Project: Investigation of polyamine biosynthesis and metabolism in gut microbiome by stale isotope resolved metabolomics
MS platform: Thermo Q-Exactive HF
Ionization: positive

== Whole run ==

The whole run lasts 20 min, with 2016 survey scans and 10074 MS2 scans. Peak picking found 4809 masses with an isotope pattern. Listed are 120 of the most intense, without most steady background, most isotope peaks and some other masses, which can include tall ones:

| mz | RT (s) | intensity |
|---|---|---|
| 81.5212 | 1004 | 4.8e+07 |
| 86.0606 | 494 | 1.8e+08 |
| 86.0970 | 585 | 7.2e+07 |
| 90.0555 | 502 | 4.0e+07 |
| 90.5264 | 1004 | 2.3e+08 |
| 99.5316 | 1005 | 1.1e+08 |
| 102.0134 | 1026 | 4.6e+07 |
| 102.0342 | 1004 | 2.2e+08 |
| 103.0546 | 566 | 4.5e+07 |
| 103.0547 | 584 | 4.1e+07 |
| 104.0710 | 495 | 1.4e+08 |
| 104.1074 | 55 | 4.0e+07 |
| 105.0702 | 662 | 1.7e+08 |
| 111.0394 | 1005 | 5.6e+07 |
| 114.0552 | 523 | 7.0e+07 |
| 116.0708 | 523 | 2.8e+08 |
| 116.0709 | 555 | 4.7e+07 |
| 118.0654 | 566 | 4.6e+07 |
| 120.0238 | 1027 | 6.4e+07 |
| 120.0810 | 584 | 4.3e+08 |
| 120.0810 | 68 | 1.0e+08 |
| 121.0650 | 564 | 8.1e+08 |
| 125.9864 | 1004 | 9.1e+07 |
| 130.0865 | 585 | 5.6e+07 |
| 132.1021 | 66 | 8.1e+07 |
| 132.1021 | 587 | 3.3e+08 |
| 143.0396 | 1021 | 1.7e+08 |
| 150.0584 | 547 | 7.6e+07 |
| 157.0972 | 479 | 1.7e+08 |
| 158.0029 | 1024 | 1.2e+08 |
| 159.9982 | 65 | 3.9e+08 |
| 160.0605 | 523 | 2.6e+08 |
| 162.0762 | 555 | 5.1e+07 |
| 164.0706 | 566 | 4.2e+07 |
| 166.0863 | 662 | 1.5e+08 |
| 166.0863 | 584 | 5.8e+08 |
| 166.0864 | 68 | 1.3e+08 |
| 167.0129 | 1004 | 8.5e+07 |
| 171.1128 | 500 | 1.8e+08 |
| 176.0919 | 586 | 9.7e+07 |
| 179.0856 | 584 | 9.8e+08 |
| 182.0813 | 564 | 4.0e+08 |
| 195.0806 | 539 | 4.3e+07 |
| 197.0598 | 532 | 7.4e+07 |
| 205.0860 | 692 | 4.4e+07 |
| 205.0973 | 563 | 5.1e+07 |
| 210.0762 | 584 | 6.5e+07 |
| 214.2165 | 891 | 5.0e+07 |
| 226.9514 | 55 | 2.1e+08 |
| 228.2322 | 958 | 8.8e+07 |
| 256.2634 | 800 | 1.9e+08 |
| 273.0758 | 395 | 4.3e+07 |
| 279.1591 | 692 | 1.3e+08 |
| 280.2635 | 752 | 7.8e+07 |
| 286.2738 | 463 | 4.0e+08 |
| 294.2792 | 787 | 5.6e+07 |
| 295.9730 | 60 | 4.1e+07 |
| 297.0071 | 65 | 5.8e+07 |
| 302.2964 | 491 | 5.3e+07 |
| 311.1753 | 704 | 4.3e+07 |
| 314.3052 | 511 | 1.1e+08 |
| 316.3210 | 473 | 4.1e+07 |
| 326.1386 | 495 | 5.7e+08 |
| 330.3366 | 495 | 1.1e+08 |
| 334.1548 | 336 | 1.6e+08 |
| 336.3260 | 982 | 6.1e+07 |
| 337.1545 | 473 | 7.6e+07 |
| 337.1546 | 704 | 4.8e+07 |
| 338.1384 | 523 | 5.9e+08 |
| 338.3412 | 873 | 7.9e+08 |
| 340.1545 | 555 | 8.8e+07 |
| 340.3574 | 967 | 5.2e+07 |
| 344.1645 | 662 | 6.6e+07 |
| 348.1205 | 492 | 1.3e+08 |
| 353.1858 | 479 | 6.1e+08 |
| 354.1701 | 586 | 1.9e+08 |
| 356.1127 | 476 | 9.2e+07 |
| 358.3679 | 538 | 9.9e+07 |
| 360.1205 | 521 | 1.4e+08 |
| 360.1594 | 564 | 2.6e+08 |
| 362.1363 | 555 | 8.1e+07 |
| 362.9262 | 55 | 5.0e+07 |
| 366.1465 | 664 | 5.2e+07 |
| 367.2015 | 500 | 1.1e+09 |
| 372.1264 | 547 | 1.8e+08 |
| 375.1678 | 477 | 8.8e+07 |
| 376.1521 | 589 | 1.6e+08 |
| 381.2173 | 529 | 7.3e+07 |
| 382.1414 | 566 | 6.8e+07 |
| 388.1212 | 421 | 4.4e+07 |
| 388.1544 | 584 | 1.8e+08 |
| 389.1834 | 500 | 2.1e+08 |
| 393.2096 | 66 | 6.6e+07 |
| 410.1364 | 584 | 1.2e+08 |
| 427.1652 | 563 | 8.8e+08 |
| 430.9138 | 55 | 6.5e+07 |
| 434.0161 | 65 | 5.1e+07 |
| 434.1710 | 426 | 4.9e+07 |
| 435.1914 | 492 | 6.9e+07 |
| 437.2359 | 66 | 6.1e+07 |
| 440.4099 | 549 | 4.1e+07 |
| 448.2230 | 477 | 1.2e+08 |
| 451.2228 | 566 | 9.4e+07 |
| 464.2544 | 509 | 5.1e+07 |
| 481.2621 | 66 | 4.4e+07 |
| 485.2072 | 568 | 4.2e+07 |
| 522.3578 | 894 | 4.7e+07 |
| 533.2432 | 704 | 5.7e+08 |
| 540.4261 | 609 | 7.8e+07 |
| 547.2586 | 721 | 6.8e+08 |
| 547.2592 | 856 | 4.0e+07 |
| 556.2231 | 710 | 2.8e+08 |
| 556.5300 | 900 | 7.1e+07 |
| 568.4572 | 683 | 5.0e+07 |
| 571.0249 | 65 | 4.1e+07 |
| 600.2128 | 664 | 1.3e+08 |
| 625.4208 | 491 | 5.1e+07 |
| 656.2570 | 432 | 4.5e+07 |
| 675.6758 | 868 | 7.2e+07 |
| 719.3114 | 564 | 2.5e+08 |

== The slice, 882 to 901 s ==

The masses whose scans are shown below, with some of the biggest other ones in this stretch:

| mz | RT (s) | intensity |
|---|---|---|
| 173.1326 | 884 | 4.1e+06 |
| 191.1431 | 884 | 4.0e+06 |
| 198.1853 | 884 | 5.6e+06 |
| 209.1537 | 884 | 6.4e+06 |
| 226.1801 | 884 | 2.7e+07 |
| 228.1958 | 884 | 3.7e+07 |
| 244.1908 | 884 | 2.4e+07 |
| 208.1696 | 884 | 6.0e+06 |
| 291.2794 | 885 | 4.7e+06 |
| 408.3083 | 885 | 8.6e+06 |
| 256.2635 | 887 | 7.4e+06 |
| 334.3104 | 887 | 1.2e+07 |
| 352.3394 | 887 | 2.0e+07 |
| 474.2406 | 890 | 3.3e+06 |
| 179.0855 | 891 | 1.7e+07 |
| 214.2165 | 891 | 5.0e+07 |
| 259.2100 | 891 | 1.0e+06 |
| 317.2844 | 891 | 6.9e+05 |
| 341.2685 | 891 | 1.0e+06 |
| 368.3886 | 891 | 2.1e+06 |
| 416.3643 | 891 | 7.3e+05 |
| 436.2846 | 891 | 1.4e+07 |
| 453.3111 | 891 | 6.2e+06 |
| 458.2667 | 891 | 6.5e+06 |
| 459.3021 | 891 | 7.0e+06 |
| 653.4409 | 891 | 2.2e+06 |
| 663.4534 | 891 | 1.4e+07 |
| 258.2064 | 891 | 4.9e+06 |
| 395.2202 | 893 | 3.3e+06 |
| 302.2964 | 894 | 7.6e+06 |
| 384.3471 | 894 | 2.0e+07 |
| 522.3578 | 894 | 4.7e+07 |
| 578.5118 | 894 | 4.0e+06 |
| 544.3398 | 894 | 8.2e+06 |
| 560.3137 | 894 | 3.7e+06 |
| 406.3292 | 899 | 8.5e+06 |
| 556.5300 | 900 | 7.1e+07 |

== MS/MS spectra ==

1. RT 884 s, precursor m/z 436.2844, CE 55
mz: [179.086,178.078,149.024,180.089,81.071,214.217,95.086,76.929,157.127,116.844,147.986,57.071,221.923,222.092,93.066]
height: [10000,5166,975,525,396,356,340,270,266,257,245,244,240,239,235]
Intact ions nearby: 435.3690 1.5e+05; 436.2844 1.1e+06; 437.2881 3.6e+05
Ion formula C28H38NO3+; adduct and structure open. (p = 0.99).
Annotated peaks:
- 179.086 C14H11+
- 178.078 C14H10+•
- 149.024 C8H5O3+

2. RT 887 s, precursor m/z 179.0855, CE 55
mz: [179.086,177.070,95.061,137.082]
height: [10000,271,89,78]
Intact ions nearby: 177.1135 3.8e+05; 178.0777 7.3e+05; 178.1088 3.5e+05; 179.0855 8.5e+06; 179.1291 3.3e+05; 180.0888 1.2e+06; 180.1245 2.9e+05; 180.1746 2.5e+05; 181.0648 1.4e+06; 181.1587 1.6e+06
Ion formula C14H11+; adduct and structure open. Possibly formed in the source.

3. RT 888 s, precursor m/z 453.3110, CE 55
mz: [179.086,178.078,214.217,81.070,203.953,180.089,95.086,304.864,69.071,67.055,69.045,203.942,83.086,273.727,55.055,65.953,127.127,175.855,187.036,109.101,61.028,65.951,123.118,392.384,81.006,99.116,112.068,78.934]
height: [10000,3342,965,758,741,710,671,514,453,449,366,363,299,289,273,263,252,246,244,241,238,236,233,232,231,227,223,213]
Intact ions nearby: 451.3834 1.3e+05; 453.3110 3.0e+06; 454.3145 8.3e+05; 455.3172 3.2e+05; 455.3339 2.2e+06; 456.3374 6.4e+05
Elutes with scan 1, and together they fit one molecule, C28H37NO3, as [M+H]+ there and [M+NH4]+ here. So this ion is probably C28H41N2O3+.
Annotated peaks:
- 214.217 C13H28NO+
- 179.086 C14H11+
- 178.078 C14H10+•
- 95.086 C7H11+
- 81.070 C6H9+
- 69.071 C5H9+
- 67.055 C5H7+

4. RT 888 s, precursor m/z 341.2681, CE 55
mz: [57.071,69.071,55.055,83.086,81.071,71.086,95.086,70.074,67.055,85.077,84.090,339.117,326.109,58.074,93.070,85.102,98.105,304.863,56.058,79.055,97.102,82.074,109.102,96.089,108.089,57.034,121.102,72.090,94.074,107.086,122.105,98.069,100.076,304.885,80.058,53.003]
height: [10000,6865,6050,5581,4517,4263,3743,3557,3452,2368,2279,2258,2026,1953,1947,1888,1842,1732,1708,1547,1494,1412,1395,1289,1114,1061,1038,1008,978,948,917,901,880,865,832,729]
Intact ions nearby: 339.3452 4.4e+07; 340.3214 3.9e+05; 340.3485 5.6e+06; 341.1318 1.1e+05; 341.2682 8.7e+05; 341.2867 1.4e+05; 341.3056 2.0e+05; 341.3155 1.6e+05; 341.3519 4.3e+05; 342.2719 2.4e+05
Ion formula C20H37O4+; adduct and structure open. (p = 0.96).
Annotated peaks:
- 121.102 C9H13+
- 109.102 C8H13+
- 107.086 C8H11+
- 97.102 C7H13+
- 95.086 C7H11+
- 93.070 C7H9+
- 85.102 C6H13+
- 83.086 C6H11+
- 81.071 C6H9+
- 79.055 C6H7+
- 71.086 C5H11+
- 69.071 C5H9+
- 67.055 C5H7+
- 57.071 C4H9+
- 57.034 C3H5O+
- 55.055 C4H7+
- 53.003 C3HO+

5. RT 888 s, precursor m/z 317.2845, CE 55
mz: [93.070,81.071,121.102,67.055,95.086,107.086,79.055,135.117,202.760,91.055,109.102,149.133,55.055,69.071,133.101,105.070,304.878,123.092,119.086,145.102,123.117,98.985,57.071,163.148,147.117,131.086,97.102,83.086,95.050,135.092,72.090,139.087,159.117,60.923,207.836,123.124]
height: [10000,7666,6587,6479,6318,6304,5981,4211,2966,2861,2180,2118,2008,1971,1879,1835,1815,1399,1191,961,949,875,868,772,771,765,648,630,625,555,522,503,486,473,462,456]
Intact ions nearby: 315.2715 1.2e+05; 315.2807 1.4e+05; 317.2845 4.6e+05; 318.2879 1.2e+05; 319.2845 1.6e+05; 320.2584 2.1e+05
Ion formula C22H37O+; adduct and structure open. (p = 1.00).
Annotated peaks:
- 163.148 C12H19+
- 159.117 C12H15+
- 149.133 C11H17+
- 147.117 C11H15+
- 145.102 C11H13+
- 135.117 C10H15+
- 133.101 C10H13+
- 131.086 C10H11+
- 123.117 C9H15+
- 121.102 C9H13+
- 119.086 C9H11+
- 109.102 C8H13+
- 107.086 C8H11+
- 105.070 C8H9+
- 97.102 C7H13+
- 95.086 C7H11+
- 95.050 C6H7O+
- 93.070 C7H9+
- 91.055 C7H7+
- 83.086 C6H11+
- 81.071 C6H9+
- 79.055 C6H7+
- 69.071 C5H9+
- 67.055 C5H7+
- 57.071 C4H9+
- 55.055 C4H7+

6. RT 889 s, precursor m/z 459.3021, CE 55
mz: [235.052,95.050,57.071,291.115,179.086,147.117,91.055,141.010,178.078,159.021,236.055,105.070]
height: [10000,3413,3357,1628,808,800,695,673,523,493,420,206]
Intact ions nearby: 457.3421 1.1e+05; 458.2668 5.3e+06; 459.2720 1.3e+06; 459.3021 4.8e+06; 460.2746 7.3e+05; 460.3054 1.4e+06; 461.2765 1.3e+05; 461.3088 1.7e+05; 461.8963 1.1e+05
Ion formula probably C28H44O3P+. (p = 0.58).
Candidates for C28H43O3P [M+H]+, with the chance of each:
- bis(2,4-ditert-butylphenyl) hydrogen phosphite, CC(C)(C)c1ccc(OP(O)Oc2ccc(C(C)(C)C)cc2C(C)(C)C)c(C(C)(C)C)c1, p=0.16
- bis(4-tert-butylphenyl) 2-ethylhexyl phosphite, CCCCC(CC)COP(Oc1ccc(C(C)(C)C)cc1)Oc1ccc(C(C)(C)C)cc1, p=0.04
- bis(3,5-ditert-butylphenyl) hydrogen phosphite, CC(C)(C)c1cc(OP(O)Oc2cc(C(C)(C)C)cc(C(C)(C)C)c2)cc(C(C)(C)C)c1, p=0.03
- not listed, p=0.77
Annotated peaks:
- 235.052 C12H12O3P+
- 179.086 C14H11+
- 159.021 C6H8O3P+
- 147.117 C11H15+
- 91.055 C7H7+
- 57.071 C4H9+

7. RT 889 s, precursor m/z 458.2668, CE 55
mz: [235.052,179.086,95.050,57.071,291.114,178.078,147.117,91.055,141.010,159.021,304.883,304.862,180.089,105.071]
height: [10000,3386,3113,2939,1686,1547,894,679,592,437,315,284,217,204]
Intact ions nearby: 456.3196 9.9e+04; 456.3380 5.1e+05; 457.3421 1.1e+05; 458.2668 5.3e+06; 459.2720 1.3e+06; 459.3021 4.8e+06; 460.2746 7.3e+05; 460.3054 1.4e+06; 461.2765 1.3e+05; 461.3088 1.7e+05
Appears at about the same time as scan 1, and the two masses fit one molecule, C28H37NO3, as [M+H]+ there and [M+Na]+ here. The ion is then C28H37NNaO3+.
Annotated peaks:
- 179.086 C14H11+
- 178.078 C14H10+•
- 147.117 C11H15+
- 95.050 C6H7O+
- 91.055 C7H7+
- 57.071 C4H9+

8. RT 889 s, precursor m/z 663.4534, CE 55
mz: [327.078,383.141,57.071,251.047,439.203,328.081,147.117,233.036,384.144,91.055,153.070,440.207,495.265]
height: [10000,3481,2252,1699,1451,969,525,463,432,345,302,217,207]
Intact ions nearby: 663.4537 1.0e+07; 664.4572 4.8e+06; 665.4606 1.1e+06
Ion C42H64O4P+, likely [M+H]+ of C42H63O4P; structure open.

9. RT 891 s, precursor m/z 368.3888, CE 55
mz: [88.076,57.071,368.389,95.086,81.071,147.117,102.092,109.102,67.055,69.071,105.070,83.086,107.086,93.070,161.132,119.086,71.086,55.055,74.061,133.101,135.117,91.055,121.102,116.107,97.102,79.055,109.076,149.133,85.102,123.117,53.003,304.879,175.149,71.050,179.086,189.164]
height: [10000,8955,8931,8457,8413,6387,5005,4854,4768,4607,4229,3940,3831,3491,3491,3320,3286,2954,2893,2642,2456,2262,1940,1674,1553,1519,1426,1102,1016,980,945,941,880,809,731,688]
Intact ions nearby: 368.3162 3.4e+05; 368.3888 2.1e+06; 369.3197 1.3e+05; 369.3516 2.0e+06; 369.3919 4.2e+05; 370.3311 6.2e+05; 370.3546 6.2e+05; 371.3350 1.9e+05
Ion formula C24H50NO+; adduct and structure open. (p = 0.94).
Candidates for C24H46O [M+NH4]+, with the chance of each:
- tetracos-1-en-1-one, CCCCCCCCCCCCCCCCCCCCCCC=C=O, p=0.10
- C=CCCCCCCCCCCCCCCCCCCCCC(C)=O (in silico), p=0.03
- not listed, p=0.87
Annotated peaks:
- 368.389 C24H50NO+ precursor
- 149.133 C11H17+
- 135.117 C10H15+
- 123.117 C9H15+
- 121.102 C9H13+
- 116.107 C6H14NO+
- 109.102 C8H13+
- 107.086 C8H11+
- 102.092 C5H12NO+
- 97.102 C7H13+
- 95.086 C7H11+
- 93.070 C7H9+
- 88.076 C4H10NO+
- 85.102 C6H13+
- 83.086 C6H11+
- 81.071 C6H9+
- 79.055 C6H7+
- 74.061 C3H8NO+
- 71.086 C5H11+
- 71.050 C4H7O+
- 69.071 C5H9+
- 67.055 C5H7+
- 57.071 C4H9+
- 55.055 C4H7+

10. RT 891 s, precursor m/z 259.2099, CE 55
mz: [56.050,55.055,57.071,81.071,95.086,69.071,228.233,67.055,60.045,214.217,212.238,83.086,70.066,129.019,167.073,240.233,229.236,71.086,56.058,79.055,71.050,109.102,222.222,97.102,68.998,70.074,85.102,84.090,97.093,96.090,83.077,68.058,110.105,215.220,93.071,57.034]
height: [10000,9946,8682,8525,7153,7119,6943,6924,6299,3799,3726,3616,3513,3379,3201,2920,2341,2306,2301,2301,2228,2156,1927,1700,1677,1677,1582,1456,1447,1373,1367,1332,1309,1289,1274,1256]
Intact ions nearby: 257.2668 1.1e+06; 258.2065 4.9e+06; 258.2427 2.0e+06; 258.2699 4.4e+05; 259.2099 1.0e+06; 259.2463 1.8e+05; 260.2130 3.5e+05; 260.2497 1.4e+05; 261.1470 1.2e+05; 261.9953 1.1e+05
Ion C14H28NO3+, likely [M+H]+ of C14H27NO3; structure open. What was isolated is the M+1 isotope of that ion. (p = 0.72)

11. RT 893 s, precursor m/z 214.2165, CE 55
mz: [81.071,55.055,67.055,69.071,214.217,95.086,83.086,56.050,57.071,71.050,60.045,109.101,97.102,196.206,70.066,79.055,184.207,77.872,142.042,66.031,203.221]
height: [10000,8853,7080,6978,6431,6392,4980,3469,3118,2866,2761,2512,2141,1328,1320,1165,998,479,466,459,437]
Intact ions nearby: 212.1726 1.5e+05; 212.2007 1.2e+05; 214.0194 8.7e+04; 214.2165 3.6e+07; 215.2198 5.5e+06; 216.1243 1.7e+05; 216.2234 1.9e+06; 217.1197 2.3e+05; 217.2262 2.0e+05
Ion C13H28NO+, likely [M+H]+ of C13H27NO; structure open. (p = 0.79).
Candidates for C13H27NO [M+H]+, with the chance of each:
- 2-aminotridecanal, CCCCCCCCCCCC(N)C=O, p=0.25
- 1-aminotridecan-2-one, CCCCCCCCCCCC(=O)CN, p=0.05
- not listed, p=0.70
Annotated peaks:
- 214.217 C13H28NO+ precursor
- 184.207 C12H26N+ (CH2O lost)
- 109.101 C8H13+
- 97.102 C7H13+
- 95.086 C7H11+
- 83.086 C6H11+
- 81.071 C6H9+
- 79.055 C6H7+
- 71.050 C4H7O+
- 70.066 C4H8N+
- 69.071 C5H9+
- 67.055 C5H7+
- 60.045 C2H6NO+
- 57.071 C4H9+
- 56.050 C3H6N+
- 55.055 C4H7+

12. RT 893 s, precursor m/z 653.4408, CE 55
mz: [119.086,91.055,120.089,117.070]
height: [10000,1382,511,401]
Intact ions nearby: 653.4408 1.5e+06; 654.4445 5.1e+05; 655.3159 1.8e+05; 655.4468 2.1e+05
Tentative formulas, best first: C40H61O7+ 0.70; C33H66O10P+ 0.20. Top candidate: [M+H]+ of C40H60O7. Assuming C40H61O7+: peaks explained: 119.086 C9H11+, 117.070 C9H9+, 91.055 C7H7+. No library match.

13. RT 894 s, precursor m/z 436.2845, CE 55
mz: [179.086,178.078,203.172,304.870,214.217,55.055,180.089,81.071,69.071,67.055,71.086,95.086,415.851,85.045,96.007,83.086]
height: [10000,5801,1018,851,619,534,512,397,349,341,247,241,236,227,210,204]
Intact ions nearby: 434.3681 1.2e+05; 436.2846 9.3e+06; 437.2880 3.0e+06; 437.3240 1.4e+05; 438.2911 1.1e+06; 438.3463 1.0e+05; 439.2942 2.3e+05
Elutes with scan 7, and the two masses fit one molecule, C28H37NO3, as [M+Na]+ there and [M+H]+ here. So this ion is probably C28H38NO3+.
Annotated peaks:
- 214.217 C13H28NO+
- 179.086 C14H11+
- 178.078 C14H10+•
- 55.055 C4H7+

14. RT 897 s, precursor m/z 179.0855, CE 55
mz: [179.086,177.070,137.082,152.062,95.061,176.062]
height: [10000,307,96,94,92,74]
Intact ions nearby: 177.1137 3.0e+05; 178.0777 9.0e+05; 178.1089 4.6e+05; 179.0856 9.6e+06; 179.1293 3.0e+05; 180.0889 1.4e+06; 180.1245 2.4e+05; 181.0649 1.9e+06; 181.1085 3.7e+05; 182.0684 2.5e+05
Ion formula C14H11+; adduct and structure open. Possibly formed in the source.

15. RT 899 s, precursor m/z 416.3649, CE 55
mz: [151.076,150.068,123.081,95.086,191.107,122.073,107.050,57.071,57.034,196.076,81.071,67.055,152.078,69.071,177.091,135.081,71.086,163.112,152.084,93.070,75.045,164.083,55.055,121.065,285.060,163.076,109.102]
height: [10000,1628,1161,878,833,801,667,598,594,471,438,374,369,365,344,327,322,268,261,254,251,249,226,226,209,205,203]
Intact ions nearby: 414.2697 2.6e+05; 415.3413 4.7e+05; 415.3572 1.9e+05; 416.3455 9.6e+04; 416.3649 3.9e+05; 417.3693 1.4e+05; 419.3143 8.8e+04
Small ions: 123.081 C8H11O+, 107.050 C7H7O+, 95.086 C7H11+, 57.034 C3H5O+. Formula: undetermined. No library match.

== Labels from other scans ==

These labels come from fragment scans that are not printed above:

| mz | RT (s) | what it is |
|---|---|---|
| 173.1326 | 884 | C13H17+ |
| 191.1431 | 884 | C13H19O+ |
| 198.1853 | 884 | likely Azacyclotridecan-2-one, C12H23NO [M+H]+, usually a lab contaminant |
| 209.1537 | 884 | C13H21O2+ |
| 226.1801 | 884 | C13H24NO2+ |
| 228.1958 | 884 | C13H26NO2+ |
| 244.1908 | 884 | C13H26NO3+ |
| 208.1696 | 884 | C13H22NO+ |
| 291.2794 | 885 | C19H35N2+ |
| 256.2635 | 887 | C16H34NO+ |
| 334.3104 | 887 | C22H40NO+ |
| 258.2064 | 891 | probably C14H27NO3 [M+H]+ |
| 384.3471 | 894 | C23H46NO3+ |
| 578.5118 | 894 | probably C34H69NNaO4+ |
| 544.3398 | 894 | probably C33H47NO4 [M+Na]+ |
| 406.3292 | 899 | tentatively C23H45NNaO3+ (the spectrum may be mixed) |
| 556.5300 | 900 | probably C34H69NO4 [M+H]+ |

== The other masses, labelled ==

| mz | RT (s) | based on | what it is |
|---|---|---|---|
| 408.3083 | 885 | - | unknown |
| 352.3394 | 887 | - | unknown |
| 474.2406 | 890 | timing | probably [M+K]+ of the molecule that gives 458.2667 (C28H37NO3) |
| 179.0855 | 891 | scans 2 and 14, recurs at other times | probably C14H11+ (perhaps background, or a peak's tail) |
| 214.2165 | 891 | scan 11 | probably C13H27NO [M+H]+ |
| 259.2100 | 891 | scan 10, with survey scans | probably an isotope peak of 258.2064 |
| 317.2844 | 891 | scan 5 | C22H37O+ |
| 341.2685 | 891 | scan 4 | C20H37O4+ |
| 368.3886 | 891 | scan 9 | C24H50NO+ |
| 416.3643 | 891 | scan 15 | unknown |
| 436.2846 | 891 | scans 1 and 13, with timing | probably [M+H]+ of the molecule that gives 458.2667 (C28H37NO3) |
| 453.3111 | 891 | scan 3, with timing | probably [M+NH4]+ of the molecule that gives 458.2667 (C28H37NO3) |
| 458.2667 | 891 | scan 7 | probably C28H37NO3 [M+Na]+ |
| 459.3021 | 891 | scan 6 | tentatively C28H44O3P+ |
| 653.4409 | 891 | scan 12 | unknown |
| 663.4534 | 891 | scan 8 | probably C42H63O4P [M+H]+ |
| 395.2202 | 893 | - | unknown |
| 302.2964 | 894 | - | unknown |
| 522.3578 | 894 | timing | probably [M+H]+ of the molecule that gives 544.3398 (C33H47NO4) |
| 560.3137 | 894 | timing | probably [M+K]+ of the molecule that gives 544.3398 (C33H47NO4) |

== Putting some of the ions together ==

- At 891 s, 4 masses probably come from one molecule, C28H37NO3: 458.2667 [M+Na]+, 436.2846 [M+H]+, 453.3111 [M+NH4]+ and 474.2406 [M+K]+.
- At 894 s, 3 masses probably come from one molecule, C33H47NO4: 544.3398 [M+Na]+, 522.3578 [M+H]+ and 560.3137 [M+K]+.